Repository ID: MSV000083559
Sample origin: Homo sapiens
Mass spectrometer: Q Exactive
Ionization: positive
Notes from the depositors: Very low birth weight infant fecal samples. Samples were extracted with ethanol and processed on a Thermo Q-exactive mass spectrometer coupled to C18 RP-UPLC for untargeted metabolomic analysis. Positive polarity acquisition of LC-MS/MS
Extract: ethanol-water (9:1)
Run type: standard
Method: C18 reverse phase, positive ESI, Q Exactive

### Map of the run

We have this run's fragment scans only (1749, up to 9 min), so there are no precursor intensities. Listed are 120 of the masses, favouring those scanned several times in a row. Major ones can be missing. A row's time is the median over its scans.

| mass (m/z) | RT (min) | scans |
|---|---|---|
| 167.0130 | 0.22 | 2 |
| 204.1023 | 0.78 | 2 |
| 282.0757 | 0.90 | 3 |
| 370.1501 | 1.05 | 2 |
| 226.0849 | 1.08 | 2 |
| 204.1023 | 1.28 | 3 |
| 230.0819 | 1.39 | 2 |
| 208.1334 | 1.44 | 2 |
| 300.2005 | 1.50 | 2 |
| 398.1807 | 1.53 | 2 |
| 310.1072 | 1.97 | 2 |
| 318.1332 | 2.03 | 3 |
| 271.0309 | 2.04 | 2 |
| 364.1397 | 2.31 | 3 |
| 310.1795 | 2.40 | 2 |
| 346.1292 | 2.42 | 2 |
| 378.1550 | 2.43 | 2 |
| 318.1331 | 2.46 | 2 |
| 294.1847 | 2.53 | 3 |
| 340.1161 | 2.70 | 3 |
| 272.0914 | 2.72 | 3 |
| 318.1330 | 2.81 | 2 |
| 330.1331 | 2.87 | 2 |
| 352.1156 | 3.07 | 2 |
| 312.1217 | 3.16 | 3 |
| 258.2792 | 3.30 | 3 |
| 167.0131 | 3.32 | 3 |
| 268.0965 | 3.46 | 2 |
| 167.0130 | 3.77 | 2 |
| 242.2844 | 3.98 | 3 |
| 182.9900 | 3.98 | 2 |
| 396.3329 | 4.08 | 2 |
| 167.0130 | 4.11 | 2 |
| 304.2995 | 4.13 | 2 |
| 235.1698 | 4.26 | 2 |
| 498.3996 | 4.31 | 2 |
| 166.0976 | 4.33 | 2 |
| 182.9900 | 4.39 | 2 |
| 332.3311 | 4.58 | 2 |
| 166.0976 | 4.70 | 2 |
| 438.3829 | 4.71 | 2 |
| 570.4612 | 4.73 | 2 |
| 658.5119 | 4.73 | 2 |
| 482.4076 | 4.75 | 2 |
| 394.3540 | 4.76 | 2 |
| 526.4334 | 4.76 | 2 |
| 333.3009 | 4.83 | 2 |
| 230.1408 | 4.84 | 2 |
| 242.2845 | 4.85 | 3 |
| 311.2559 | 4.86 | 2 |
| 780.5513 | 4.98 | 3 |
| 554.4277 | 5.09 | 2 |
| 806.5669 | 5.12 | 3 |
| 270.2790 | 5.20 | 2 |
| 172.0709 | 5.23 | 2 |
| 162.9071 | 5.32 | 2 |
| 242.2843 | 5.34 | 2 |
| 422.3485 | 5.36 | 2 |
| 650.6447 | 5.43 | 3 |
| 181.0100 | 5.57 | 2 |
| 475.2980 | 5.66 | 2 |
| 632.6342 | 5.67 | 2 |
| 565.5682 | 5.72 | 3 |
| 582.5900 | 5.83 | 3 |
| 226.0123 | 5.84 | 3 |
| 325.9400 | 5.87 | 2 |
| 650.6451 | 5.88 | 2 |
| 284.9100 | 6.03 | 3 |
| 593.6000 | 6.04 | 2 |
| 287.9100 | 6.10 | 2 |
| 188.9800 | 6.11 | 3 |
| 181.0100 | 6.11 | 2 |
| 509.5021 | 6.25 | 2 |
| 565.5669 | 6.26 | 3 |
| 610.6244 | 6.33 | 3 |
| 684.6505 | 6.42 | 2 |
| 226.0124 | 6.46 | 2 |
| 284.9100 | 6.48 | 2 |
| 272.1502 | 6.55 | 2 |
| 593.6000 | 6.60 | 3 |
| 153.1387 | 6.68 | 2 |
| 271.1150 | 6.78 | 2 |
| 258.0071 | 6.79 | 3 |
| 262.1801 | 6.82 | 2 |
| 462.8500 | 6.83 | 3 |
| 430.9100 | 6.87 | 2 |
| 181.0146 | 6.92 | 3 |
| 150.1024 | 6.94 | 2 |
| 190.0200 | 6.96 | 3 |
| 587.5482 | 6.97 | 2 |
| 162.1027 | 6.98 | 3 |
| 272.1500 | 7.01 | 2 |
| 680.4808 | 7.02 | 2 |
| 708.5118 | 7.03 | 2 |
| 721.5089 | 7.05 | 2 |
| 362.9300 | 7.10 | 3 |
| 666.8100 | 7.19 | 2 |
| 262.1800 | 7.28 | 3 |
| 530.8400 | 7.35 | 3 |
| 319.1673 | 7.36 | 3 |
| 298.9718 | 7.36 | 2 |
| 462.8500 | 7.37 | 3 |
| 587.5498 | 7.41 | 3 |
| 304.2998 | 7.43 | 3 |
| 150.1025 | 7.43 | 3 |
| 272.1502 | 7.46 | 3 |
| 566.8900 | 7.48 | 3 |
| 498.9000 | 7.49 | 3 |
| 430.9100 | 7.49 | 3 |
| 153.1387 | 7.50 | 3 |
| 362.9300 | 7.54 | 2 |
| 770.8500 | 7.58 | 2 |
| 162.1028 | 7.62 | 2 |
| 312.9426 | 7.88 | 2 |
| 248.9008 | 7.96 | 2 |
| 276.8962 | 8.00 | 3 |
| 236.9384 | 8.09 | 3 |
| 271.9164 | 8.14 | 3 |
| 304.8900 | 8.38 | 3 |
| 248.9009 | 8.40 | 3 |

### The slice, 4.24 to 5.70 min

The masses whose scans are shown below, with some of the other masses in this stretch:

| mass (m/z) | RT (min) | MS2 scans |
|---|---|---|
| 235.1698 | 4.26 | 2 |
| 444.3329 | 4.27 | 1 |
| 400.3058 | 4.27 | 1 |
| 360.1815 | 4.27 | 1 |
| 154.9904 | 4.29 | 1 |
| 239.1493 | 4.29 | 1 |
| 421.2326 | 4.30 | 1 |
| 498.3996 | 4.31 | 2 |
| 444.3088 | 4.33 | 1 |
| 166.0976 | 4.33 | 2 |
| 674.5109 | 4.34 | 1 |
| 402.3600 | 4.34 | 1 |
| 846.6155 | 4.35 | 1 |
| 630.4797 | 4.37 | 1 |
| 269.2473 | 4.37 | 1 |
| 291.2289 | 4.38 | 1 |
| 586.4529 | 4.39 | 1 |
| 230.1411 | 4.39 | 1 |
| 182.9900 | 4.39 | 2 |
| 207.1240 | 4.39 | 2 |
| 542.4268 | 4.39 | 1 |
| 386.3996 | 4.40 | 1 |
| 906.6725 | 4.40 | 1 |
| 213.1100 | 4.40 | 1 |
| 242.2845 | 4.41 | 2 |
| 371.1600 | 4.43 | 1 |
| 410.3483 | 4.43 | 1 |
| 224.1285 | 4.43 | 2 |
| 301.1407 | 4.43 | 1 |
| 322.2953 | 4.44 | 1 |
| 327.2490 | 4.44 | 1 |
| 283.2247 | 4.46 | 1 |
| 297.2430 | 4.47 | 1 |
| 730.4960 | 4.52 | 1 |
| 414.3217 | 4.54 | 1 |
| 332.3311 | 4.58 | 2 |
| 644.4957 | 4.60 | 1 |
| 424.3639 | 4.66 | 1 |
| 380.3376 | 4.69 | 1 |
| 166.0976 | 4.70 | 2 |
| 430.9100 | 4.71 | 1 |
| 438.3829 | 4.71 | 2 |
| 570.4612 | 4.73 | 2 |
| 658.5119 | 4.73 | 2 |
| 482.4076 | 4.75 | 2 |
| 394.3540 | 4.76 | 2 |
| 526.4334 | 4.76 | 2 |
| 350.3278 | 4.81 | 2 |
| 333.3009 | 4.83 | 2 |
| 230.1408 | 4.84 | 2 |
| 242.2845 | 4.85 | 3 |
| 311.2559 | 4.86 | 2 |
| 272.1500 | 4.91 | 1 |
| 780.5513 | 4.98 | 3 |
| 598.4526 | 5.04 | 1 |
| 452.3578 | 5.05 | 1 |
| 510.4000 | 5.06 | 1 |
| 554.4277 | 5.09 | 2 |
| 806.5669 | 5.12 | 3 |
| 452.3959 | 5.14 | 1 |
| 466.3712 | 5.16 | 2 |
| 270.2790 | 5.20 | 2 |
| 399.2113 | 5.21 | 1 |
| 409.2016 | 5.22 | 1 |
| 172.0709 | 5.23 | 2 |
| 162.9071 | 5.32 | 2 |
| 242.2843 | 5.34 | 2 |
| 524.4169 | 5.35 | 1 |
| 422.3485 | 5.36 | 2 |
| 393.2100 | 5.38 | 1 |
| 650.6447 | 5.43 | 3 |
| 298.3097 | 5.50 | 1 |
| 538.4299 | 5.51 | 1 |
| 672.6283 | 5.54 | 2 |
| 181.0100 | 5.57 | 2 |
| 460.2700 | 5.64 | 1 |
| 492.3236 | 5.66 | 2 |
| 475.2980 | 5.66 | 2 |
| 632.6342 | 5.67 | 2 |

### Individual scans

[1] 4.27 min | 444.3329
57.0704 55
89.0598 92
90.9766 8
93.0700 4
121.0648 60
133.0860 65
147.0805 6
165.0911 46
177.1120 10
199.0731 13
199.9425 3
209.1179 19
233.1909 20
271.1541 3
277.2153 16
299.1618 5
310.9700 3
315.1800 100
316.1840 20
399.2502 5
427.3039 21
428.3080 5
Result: [M+NH4]+ of C24H42O6, probably CC(C)(C)CC(C)(C)c1ccc(OCCOCCOCCOCCOCCO)cc1. Estimated probability 0.76. Class: Benzene and substituted derivatives.
Peak formulas, by exact mass:
57.0704: C4H9+ (*C(C)(C)C)
93.0700: C7H9+
121.0648: C8H9O+
147.0805: C10H11O+
165.0911: C10H13O2+
209.1179: C12H17O3+
233.1909: C16H25O+ (*CCOc1ccc(C(C)(C)CC(C)(C)C)cc1)
315.1800: C16H27O6+ (*c1ccc(OCCOCCOCCOCCOCCO)cc1)
427.3039: C24H43O6+ (loss of NH3)
Candidates for C24H42O6 [M+NH4]+, with the chance of each:
CC(C)(C)CC(C)(C)c1ccc(OCCOCCOCCOCCOCCO)cc1 0.76
not listed 0.24

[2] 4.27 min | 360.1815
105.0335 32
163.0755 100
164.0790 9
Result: Tentatively Di(propylene glycol) dibenzoate, CC(COCC(C)OC(=O)c1ccccc1)OC(=O)c1ccccc1 (C20H22O5, [M+NH4]+). Estimated probability 0.63.
Peak formulas, by exact mass:
105.0335: C7H5O+
163.0755: C10H11O2+ (loss of C10H15NO3)
Candidates for C20H22O5 [M+NH4]+, with the chance of each:
Di(propylene glycol) dibenzoate, CC(COCC(C)OC(=O)c1ccccc1)OC(=O)c1ccccc1 0.63
2-(2-benzoyloxypropoxy)propyl benzoate, CC(COC(=O)c1ccccc1)OCC(C)OC(=O)c1ccccc1 0.14
2-(1-benzoyloxypropan-2-yloxy)propyl benzoate, CC(COC(=O)c1ccccc1)OC(C)COC(=O)c1ccccc1 0.06
3-(3-benzoyloxypropoxy)propyl benzoate, O=C(OCCCOCCCOC(=O)c1ccccc1)c1ccccc1 0.04
not listed 0.13

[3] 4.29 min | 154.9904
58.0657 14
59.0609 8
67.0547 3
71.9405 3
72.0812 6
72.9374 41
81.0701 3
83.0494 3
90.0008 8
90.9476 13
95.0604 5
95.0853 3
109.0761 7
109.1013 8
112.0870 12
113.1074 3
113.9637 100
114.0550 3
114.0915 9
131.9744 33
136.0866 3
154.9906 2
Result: Likely inorganic or metal-containing ion. Estimated probability 0.80.

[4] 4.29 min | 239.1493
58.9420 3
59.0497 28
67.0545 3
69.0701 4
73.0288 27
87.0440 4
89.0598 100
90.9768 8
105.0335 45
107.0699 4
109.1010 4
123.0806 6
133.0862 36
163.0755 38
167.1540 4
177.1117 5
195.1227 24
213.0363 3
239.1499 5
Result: [M+H]+ of C10H22O6; probably pentaethylene glycol, OCCOCCOCCOCCOCCO or a near isomer. Estimated probability 0.73.
Peak formulas, by exact mass:
59.0497: C3H7O+ (loss of C7H16O5)
73.0288: C3H5O2+
87.0440: C4H7O2+
89.0598: C4H9O2+ (loss of C6H14O4)
105.0335: C7H5O+
107.0699: C4H11O3+ (loss of C6H12O3)
123.0806: C8H11O+
133.0862: C6H13O3+ (loss of C4H10O3)
177.1117: C8H17O4+ (loss of C2H6O2)
195.1227: C8H19O5+ (loss of C2H4O)
239.1499: C10H23O6+ precursor
Candidates for C10H22O6 [M+H]+, with the chance of each:
pentaethylene glycol, OCCOCCOCCOCCOCCO 0.45
not listed 0.55

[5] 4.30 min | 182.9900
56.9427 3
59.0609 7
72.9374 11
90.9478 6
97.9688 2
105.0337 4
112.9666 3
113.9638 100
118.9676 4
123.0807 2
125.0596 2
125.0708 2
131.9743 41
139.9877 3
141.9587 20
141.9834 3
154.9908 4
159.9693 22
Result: Likely inorganic or metal-containing ion. Estimated probability 0.80.

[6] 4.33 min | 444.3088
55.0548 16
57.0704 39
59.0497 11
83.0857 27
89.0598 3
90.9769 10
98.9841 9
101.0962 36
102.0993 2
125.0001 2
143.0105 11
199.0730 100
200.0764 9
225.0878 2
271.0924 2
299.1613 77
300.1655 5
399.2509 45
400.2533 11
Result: Ion C20H47NO7P+, likely [M+NH4]+ of C20H43O7P; structure open. Estimated probability 0.88.
Peak formulas, by exact mass:
55.0548: C4H7+
57.0704: C4H9+
59.0497: C3H7O+
83.0857: C6H11+
98.9841: H4O4P+
101.0962: C6H13O+
143.0105: C2H8O5P+
199.0730: C6H16O5P+
299.1613: C12H28O6P+ (loss of C8H19NO)
399.2509: C18H40O7P+ (loss of C2H7N)

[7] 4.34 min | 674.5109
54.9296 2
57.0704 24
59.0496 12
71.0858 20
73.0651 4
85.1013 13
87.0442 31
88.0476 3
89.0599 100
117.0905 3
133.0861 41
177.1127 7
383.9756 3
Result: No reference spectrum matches. Formula: undetermined. Fragments with one fitting formula: 133.0861 C6H13O3+, 89.0599 C4H9O2+, 87.0442 C4H7O2+, 85.1013 C6H13+, 71.0858 C5H11+, 59.0496 C3H7O+, 57.0704 C4H9+. Often a marker: 133.0861 (polyethylene glycol unit), 89.0599 (polyethylene glycol unit); isomers are possible.

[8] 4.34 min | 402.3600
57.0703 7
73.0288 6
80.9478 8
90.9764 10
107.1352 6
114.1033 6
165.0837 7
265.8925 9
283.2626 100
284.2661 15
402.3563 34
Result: [M]+ of C23H48NO4; a weak lead is 2-hexadecanoyloxyethyl-bis(2-hydroxyethyl)-methylazanium, CCCCCCCCCCCCCCCC(=O)OCC[N+](C)(CCO)CCO or something close to it. A better scan would help confirm this. Estimated probability 0.61.
Peak formulas, by exact mass:
57.0703: C4H9+
73.0288: C3H5O2+
283.2626: C18H35O2+ (loss of C5H13NO2)
402.3563: C23H48NO4+ precursor

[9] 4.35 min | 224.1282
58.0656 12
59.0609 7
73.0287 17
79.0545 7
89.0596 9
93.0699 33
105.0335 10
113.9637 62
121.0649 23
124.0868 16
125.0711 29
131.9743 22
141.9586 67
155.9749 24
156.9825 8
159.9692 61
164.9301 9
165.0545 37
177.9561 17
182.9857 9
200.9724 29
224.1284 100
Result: Best ion formula, uncertain: C12H18NO3+. A better scan would help confirm this. Much of the strong signal is not assigned to this ion.

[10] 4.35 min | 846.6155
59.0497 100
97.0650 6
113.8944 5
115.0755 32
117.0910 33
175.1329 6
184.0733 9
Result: Best ion formula, uncertain: C42H88NO15+. Estimated probability 0.61.
Peak formulas, by exact mass:
59.0497: C3H7O+
97.0650: C6H9O+
115.0755: C6H11O2+
117.0910: C6H13O2+
175.1329: C9H19O3+
Candidates for C42H84O15 [M+NH4]+, with the chance of each:
CC(O)COC(C)COC(C)COC(C)COC(C)COC(C)COC(C)COC(C)COC(C)COC(C)COC(C)COC(C)COC(C)COCC1CO1 (in silico) 0.07
CC(CO)OCC(C)OCC(C)OCC(C)OCC(C)OCC(C)OCC(C)OCC(C)OCC(C)OCC(C)OCC(C)OCC(C)OCC(C)OCC1CO1 (in silico) 0.03
not listed 0.90

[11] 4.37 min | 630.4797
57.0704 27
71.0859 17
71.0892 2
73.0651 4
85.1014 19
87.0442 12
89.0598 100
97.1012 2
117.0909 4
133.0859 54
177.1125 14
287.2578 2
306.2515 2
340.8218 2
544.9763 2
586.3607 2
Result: [M+NH4]+ of C31H64O11; a weak lead is CCCCCCCCCCCOCCOCCOCCOCCOCCOCCOCCOCCOCCOCCO or something close to it. Estimated probability 0.60.
Peak formulas, by exact mass:
57.0704: C4H9+
71.0859: C5H11+
85.1014: C6H13+
87.0442: C4H7O2+
89.0598: C4H9O2+
133.0859: C6H13O3+
177.1125: C8H17O4+

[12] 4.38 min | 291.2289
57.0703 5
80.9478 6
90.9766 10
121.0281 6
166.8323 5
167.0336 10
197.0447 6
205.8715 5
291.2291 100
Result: Composition C17H32NaO2+; not identified further. This ion alone may not settle the call.

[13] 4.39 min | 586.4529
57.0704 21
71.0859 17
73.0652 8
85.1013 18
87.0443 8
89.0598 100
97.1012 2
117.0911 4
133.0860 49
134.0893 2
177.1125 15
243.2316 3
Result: [M+NH4]+ of C29H60O10; a weak lead is CCCCCCCCCCCOCCOCCOCCOCCOCCOCCOCCOCCOCCO or something close to it. Estimated probability 0.53.
Peak formulas, by exact mass:
57.0704: C4H9+
71.0859: C5H11+
73.0652: C4H9O+
85.1013: C6H13+
87.0443: C4H7O2+
89.0598: C4H9O2+
117.0911: C6H13O2+
133.0860: C6H13O3+
177.1125: C8H17O4+

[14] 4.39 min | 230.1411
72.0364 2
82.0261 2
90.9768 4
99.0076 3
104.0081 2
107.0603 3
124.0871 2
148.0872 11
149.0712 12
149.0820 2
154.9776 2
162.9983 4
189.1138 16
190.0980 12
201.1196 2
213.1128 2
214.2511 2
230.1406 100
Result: Best ion formula, uncertain: C12H16N5+.

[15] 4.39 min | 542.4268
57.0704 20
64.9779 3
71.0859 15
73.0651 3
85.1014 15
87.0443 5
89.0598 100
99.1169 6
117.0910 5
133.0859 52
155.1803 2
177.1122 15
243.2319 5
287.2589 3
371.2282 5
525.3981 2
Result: [M+NH4]+ of C27H56O9; a weak lead is CCCCCCCCCCCOCCOCCOCCOCCOCCOCCOCCOCCO or something close to it. Estimated probability 0.60.
Peak formulas, by exact mass:
57.0704: C4H9+
71.0859: C5H11+
85.1014: C6H13+
87.0443: C4H7O2+
89.0598: C4H9O2+
99.1169: C7H15+
117.0910: C6H13O2+
133.0859: C6H13O3+
177.1122: C8H17O4+
243.2319: C15H31O2+
371.2282: C16H35O9+ (loss of C11H25N)

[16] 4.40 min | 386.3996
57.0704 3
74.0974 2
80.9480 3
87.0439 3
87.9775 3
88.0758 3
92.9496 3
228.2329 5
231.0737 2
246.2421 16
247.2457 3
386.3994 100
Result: Ion C24H52NO2+, likely [M+H]+ of C24H51NO2; structure open. Estimated probability 0.73.
Peak formulas, by exact mass:
57.0704: C4H9+
74.0974: C4H12N+
87.0439: C4H7O2+
88.0758: C4H10NO+
228.2329: C14H30NO+ (loss of C10H22O)
246.2421: C14H32NO2+ (loss of C10H20)
386.3994: C24H52NO2+ precursor
Candidates for C24H52NO2 [M]+, with the chance of each:
didecyl-bis(2-hydroxyethyl)azanium, CCCCCCCCCC[N+](CCO)(CCO)CCCCCCCCCC 0.11
didecyl-(2,3-dihydroxypropyl)-methylazanium, CCCCCCCCCC[N+](C)(CCCCCCCCCC)CC(O)CO 0.03
not listed 0.86

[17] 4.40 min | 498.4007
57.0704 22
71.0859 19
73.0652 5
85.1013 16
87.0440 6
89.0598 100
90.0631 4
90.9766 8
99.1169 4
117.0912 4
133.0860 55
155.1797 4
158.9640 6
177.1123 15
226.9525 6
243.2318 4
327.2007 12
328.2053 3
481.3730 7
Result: [M+NH4]+ of C25H52O8; a weak lead is CCCCCCCCCCCOCCOCCOCCOCCOCCOCCOCCO or something close to it. Estimated probability 0.54. Class: Organooxygen compounds.
Peak formulas, by exact mass:
57.0704: C4H9+
71.0859: C5H11+
73.0652: C4H9O+
85.1013: C6H13+
87.0440: C4H7O2+
89.0598: C4H9O2+
133.0860: C6H13O3+
177.1123: C8H17O4+
243.2318: C15H31O2+
327.2007: C14H31O8+ (loss of C11H25N)
481.3730: C25H53O8+ (loss of NH3)

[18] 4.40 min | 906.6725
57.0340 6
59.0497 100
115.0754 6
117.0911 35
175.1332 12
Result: [M+NH4]+ of C45H92O16, probably CC(O)COC(C)COC(C)COC(C)COC(C)COC(C)COC(C)COC(C)COC(C)COC(C)COC(C)COC(C)COC(C)COC(C)COC(C)CO. Estimated probability 0.78.
Peak formulas, by exact mass:
57.0340: C3H5O+
59.0497: C3H7O+
115.0754: C6H11O2+
117.0911: C6H13O2+
175.1332: C9H19O3+
Candidates for C45H92O16 [M+NH4]+, with the chance of each:
CC(O)COC(C)COC(C)COC(C)COC(C)COC(C)COC(C)COC(C)COC(C)COC(C)COC(C)COC(C)COC(C)COC(C)COC(C)CO 0.78
not listed 0.22

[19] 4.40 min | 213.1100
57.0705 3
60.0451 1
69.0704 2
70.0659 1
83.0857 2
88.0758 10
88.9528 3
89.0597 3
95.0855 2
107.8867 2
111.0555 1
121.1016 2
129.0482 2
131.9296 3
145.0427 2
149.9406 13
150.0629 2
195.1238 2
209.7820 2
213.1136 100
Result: Likely inorganic or metal-containing ion. A better scan would help confirm this. Estimated probability 0.78.

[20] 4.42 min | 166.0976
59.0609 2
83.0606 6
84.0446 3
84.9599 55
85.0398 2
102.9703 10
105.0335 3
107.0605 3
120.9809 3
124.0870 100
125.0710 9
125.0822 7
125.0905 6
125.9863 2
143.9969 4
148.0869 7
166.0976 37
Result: Ion C8H12N3O+, likely [M+H]+ of C8H11N3O; structure open. Estimated probability 0.87.
Peak formulas, by exact mass:
83.0606: C4H7N2+ (loss of C4H5NO)
124.0870: C6H10N3+ (loss of C2H2O)
125.0710: C6H9N2O+ (loss of C2H3N)
148.0869: C8H10N3+ (loss of H2O)
166.0976: C8H12N3O+ precursor
Candidates for C8H11N3O [M+H]+, with the chance of each:
N-(2,4-diaminophenyl)acetamide, CC(=O)Nc1ccc(N)cc1N 0.08
CC(=O)Nc1cnc(C)nc1C (in silico) 0.05
N-(2,5-dimethylpyrimidin-4-yl)acetamide, CC(=O)Nc1nc(C)ncc1C (in silico) 0.03
not listed 0.84

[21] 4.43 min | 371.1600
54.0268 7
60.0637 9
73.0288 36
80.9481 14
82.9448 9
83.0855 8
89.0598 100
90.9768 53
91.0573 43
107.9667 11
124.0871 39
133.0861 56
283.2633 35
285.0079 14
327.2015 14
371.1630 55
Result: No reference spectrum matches. Formula: undetermined. Fragments with one fitting formula: 133.0861 C6H13O3+, 124.0871 C6H10N3+, 89.0598 C4H9O2+, 83.0855 C6H11+, 73.0288 C3H5O2+. Often a marker: 133.0861 (polyethylene glycol unit), 89.0598 (polyethylene glycol unit); isomers are possible.

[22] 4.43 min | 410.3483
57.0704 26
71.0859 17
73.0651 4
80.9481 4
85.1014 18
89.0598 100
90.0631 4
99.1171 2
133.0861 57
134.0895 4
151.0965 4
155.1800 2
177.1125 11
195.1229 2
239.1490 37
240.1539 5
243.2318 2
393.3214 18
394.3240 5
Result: [M+NH4]+ of C21H44O6; a weak lead is 2-[2-[2-[2-(2-undecoxyethoxy)ethoxy]ethoxy]ethoxy]ethanol, CCCCCCCCCCCOCCOCCOCCOCCOCCO or something close to it. Estimated probability 0.57. Class: Organooxygen compounds.
Peak formulas, by exact mass:
57.0704: C4H9+
71.0859: C5H11+
85.1014: C6H13+
239.1490: C10H23O6+ (loss of C11H25N)
393.3214: C21H45O6+ (loss of NH3)

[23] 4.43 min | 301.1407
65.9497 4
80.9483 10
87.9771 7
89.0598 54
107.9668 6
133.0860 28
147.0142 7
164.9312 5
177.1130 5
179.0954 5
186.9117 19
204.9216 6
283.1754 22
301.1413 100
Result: Best ion formula, uncertain: C16H22NaO4+. A better scan would help confirm this. Estimated probability 0.78.
Candidates for C16H22O4 [M+Na]+, with the chance of each:
Dibutyl phthalate, CCCCOC(=O)c1ccccc1C(=O)OCCCC 0.31
Diisobutyl phthalate, CC(C)COC(=O)c1ccccc1C(=O)OCC(C)C 0.05
not listed 0.64

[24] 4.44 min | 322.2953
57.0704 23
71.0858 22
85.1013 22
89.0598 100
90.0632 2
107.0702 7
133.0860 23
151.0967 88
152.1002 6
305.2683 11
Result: [M+NH4]+ of C17H36O4; probably 2-[2-(2-undecoxyethoxy)ethoxy]ethanol, CCCCCCCCCCCOCCOCCOCCO or a near isomer. Estimated probability 0.72.
Peak formulas, by exact mass:
57.0704: C4H9+
71.0858: C5H11+
85.1013: C6H13+
107.0702: C4H11O3+
151.0967: C6H15O4+ (loss of C11H25N)
305.2683: C17H37O4+ (loss of NH3)

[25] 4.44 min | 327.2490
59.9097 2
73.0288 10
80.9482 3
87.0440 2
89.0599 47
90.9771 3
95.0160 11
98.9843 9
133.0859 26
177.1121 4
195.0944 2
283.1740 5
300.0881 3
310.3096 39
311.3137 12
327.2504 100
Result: [M+Na]+ of C17H36O4; a weak lead is 2-[2-(2-undecoxyethoxy)ethoxy]ethanol, CCCCCCCCCCCOCCOCCOCCO or something close to it. This ion alone may not settle the call. Estimated probability 0.60.
Peak formulas, by exact mass:
73.0288: C3H5O2+
87.0440: C4H7O2+
327.2504: C17H36NaO4+ precursor

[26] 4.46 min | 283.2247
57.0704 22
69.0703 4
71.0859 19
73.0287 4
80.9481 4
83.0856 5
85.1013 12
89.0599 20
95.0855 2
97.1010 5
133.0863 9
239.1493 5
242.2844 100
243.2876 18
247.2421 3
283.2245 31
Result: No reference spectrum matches. Formula: undetermined. Fragments with one fitting formula: 133.0863 C6H13O3+, 89.0599 C4H9O2+, 85.1013 C6H13+, 83.0856 C6H11+, 71.0859 C5H11+, 57.0704 C4H9+. Often a marker: 89.0599 (polyethylene glycol unit); isomers are possible.

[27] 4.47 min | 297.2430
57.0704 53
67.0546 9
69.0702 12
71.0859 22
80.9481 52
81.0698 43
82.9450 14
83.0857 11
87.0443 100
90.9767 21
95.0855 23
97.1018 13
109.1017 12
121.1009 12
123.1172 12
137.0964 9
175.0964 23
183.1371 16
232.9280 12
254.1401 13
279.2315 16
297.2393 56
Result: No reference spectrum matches. Formula: undetermined. Fragments with one fitting formula: 137.0964 C9H13O+, 123.1172 C9H15+, 121.1009 C9H13+, 109.1017 C8H13+, 97.1018 C7H13+, 95.0855 C7H11+, 87.0443 C4H7O2+, 83.0857 C6H11+, 81.0698 C6H9+, 71.0859 C5H11+, 69.0702 C5H9+, 67.0546 C5H7+, 57.0704 C4H9+.

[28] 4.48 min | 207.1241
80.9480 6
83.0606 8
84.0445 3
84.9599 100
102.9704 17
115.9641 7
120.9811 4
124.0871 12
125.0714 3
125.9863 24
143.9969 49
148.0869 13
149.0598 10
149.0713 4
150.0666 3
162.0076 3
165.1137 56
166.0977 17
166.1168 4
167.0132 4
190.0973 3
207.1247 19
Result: Composition C10H15N4O+; not identified further. A better scan would help confirm this. Much of the strong signal is not assigned to this ion.

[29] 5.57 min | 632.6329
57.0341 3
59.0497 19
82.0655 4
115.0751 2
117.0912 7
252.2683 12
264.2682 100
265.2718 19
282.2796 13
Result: ceramide; Cer 18:1;O2/24:0; C42H83NO3; [M+H-H2O]+. Double-bond positions are not determined.
Peak formulas, by exact mass:
59.0497: C3H7O+
82.0655: C5H8N+
117.0912: C6H13O2+
252.2683: C17H34N+
264.2682: C18H34N+
282.2796: C18H36NO+

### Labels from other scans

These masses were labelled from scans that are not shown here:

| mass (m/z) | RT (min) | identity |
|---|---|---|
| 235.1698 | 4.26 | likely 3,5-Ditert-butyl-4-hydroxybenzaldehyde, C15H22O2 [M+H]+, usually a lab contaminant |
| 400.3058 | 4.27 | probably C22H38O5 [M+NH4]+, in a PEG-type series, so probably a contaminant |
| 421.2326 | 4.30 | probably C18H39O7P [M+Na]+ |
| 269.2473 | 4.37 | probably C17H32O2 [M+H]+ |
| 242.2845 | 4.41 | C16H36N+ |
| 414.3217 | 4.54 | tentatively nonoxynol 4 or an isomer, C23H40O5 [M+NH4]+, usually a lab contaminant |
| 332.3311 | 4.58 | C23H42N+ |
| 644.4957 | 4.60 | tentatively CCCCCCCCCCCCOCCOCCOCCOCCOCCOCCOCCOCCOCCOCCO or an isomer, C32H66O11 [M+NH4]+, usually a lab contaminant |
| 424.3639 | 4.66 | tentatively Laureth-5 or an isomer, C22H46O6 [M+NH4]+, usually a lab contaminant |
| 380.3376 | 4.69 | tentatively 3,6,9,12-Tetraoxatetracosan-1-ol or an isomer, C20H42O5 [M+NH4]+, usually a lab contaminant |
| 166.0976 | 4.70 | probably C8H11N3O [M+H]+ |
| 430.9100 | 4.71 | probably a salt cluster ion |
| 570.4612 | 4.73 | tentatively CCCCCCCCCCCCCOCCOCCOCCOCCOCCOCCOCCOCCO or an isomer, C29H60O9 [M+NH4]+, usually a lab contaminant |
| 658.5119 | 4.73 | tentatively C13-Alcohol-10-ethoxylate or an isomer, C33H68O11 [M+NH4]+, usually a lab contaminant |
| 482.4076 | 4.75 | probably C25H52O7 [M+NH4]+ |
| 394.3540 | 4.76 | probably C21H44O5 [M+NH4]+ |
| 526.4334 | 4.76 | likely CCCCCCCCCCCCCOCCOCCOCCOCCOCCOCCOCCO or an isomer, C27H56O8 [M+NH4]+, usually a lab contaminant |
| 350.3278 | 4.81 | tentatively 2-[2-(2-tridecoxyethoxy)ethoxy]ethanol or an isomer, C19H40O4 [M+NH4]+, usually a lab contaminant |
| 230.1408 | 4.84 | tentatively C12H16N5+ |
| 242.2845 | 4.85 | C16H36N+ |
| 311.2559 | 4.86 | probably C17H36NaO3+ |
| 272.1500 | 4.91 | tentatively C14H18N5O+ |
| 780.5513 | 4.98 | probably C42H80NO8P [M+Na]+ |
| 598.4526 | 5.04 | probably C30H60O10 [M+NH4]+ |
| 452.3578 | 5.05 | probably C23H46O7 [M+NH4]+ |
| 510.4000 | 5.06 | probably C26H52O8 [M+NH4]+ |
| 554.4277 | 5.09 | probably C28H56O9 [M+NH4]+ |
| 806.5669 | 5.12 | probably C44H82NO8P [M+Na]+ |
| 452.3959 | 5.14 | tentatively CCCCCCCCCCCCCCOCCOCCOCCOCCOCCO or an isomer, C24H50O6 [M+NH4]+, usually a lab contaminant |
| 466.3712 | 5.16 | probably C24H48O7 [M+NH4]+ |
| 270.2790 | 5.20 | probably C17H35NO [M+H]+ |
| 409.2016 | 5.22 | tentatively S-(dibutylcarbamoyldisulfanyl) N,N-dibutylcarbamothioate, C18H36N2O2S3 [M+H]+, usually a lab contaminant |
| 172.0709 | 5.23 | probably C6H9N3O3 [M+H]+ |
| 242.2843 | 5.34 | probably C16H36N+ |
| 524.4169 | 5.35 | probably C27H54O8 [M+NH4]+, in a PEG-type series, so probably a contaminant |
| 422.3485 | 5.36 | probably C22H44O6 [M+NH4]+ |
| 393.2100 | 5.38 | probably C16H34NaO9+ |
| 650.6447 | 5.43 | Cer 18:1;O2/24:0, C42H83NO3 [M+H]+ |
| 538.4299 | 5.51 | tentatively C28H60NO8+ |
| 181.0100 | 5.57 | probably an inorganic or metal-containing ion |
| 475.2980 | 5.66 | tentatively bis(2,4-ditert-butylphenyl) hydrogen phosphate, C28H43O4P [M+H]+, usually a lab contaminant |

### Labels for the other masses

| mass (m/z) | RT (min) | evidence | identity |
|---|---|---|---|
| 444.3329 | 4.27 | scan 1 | likely CC(C)(C)CC(C)(C)c1ccc(OCCOCCOCCOCCOCCO)cc1, C24H42O6 [M+NH4]+, usually a lab contaminant |
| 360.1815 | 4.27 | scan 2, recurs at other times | tentatively Di(propylene glycol) dibenzoate, C20H22O5 [M+NH4]+, usually a lab contaminant (perhaps background, or a peak's tail) |
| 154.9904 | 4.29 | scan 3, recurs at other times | probably an inorganic or metal-containing ion (perhaps background, or a peak's tail) |
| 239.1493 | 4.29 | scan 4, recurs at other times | likely pentaethylene glycol or an isomer, C10H22O6 [M+H]+, usually a lab contaminant (perhaps background, or a peak's tail) |
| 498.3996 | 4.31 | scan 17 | tentatively CCCCCCCCCCCOCCOCCOCCOCCOCCOCCOCCO or an isomer, C25H52O8 [M+NH4]+, usually a lab contaminant |
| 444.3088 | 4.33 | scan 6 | probably C20H43O7P [M+NH4]+ |
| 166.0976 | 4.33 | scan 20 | probably C8H11N3O [M+H]+ |
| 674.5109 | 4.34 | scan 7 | unassigned |
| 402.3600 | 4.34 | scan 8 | tentatively 2-hexadecanoyloxyethyl-bis(2-hydroxyethyl)-methylazanium or an isomer, C23H48NO4 [M]+, usually a lab contaminant |
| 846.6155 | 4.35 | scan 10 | tentatively C42H88NO15+ |
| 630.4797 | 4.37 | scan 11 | tentatively CCCCCCCCCCCOCCOCCOCCOCCOCCOCCOCCOCCOCCOCCO or an isomer, C31H64O11 [M+NH4]+, usually a lab contaminant |
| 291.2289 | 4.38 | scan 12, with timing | probably [M+Na]+ of the molecule that gives 269.2473 (C17H32O2) |
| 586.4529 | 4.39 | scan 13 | tentatively CCCCCCCCCCCOCCOCCOCCOCCOCCOCCOCCOCCOCCO or an isomer, C29H60O10 [M+NH4]+, usually a lab contaminant |
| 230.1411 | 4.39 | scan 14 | tentatively C12H16N5+ |
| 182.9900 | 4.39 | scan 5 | probably an inorganic or metal-containing ion |
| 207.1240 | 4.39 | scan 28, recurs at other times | probably C10H15N4O+ (the spectrum may be mixed) (perhaps background, or a peak's tail) |
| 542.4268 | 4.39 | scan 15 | tentatively CCCCCCCCCCCOCCOCCOCCOCCOCCOCCOCCOCCO or an isomer, C27H56O9 [M+NH4]+, usually a lab contaminant |
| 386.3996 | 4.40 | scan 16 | probably C24H51NO2 [M+H]+ |
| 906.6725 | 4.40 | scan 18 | likely CC(O)COC(C)COC(C)COC(C)COC(C)COC(C)COC(C)COC(C)COC(C)COC(C)COC(C)COC(C)COC(C)COC(C)COC(C)CO, C45H92O16 [M+NH4]+, usually a lab contaminant |
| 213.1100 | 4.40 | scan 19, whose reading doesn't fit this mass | unassigned |
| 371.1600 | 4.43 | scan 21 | unassigned |
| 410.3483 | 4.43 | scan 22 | tentatively 2-[2-[2-[2-(2-undecoxyethoxy)ethoxy]ethoxy]ethoxy]ethanol or an isomer, C21H44O6 [M+NH4]+, usually a lab contaminant |
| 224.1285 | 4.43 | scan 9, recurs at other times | tentatively C12H18NO3+ (the spectrum may be mixed) (perhaps background, or a peak's tail) |
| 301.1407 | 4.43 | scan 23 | tentatively C16H22NaO4+ |
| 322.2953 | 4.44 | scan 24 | likely 2-[2-(2-undecoxyethoxy)ethoxy]ethanol or an isomer, C17H36O4 [M+NH4]+, usually a lab contaminant |
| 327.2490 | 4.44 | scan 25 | tentatively 2-[2-(2-undecoxyethoxy)ethoxy]ethanol or an isomer, C17H36O4 [M+Na]+, usually a lab contaminant |
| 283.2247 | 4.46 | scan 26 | unassigned |
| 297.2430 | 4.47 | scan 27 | unassigned |
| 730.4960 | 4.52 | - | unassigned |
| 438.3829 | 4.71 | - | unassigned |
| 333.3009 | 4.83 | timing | probably [M+H]+ of the molecule that gives 350.3278 (tentatively 2-[2-(2-tridecoxyethoxy)ethoxy]ethanol or an isomer), usually a lab contaminant |
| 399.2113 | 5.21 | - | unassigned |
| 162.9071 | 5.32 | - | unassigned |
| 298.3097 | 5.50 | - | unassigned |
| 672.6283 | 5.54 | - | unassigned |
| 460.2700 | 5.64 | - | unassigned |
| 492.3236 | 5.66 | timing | probably [M+NH4]+ of the molecule that gives 475.2980 (C28H43O4P), usually a lab contaminant |
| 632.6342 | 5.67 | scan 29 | Cer 18:1;O2/24:0, C42H83NO3 [M+H-H2O]+ |

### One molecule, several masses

- At 4.37 min, 2 masses probably come from one molecule, C17H32O2: 269.2473 [M+H]+ and 291.2289 [M+Na]+.
- At 4.81 min, 2 masses probably come from one molecule, tentatively 2-[2-(2-tridecoxyethoxy)ethoxy]ethanol or an isomer (C19H40O4), usually a lab contaminant: 350.3278 [M+NH4]+ and 333.3009 [M+H]+.
- At 5.66 min, 2 masses probably come from one molecule, tentatively bis(2,4-ditert-butylphenyl) hydrogen phosphate (C28H43O4P), usually a lab contaminant: 475.2980 [M+H]+ and 492.3236 [M+NH4]+.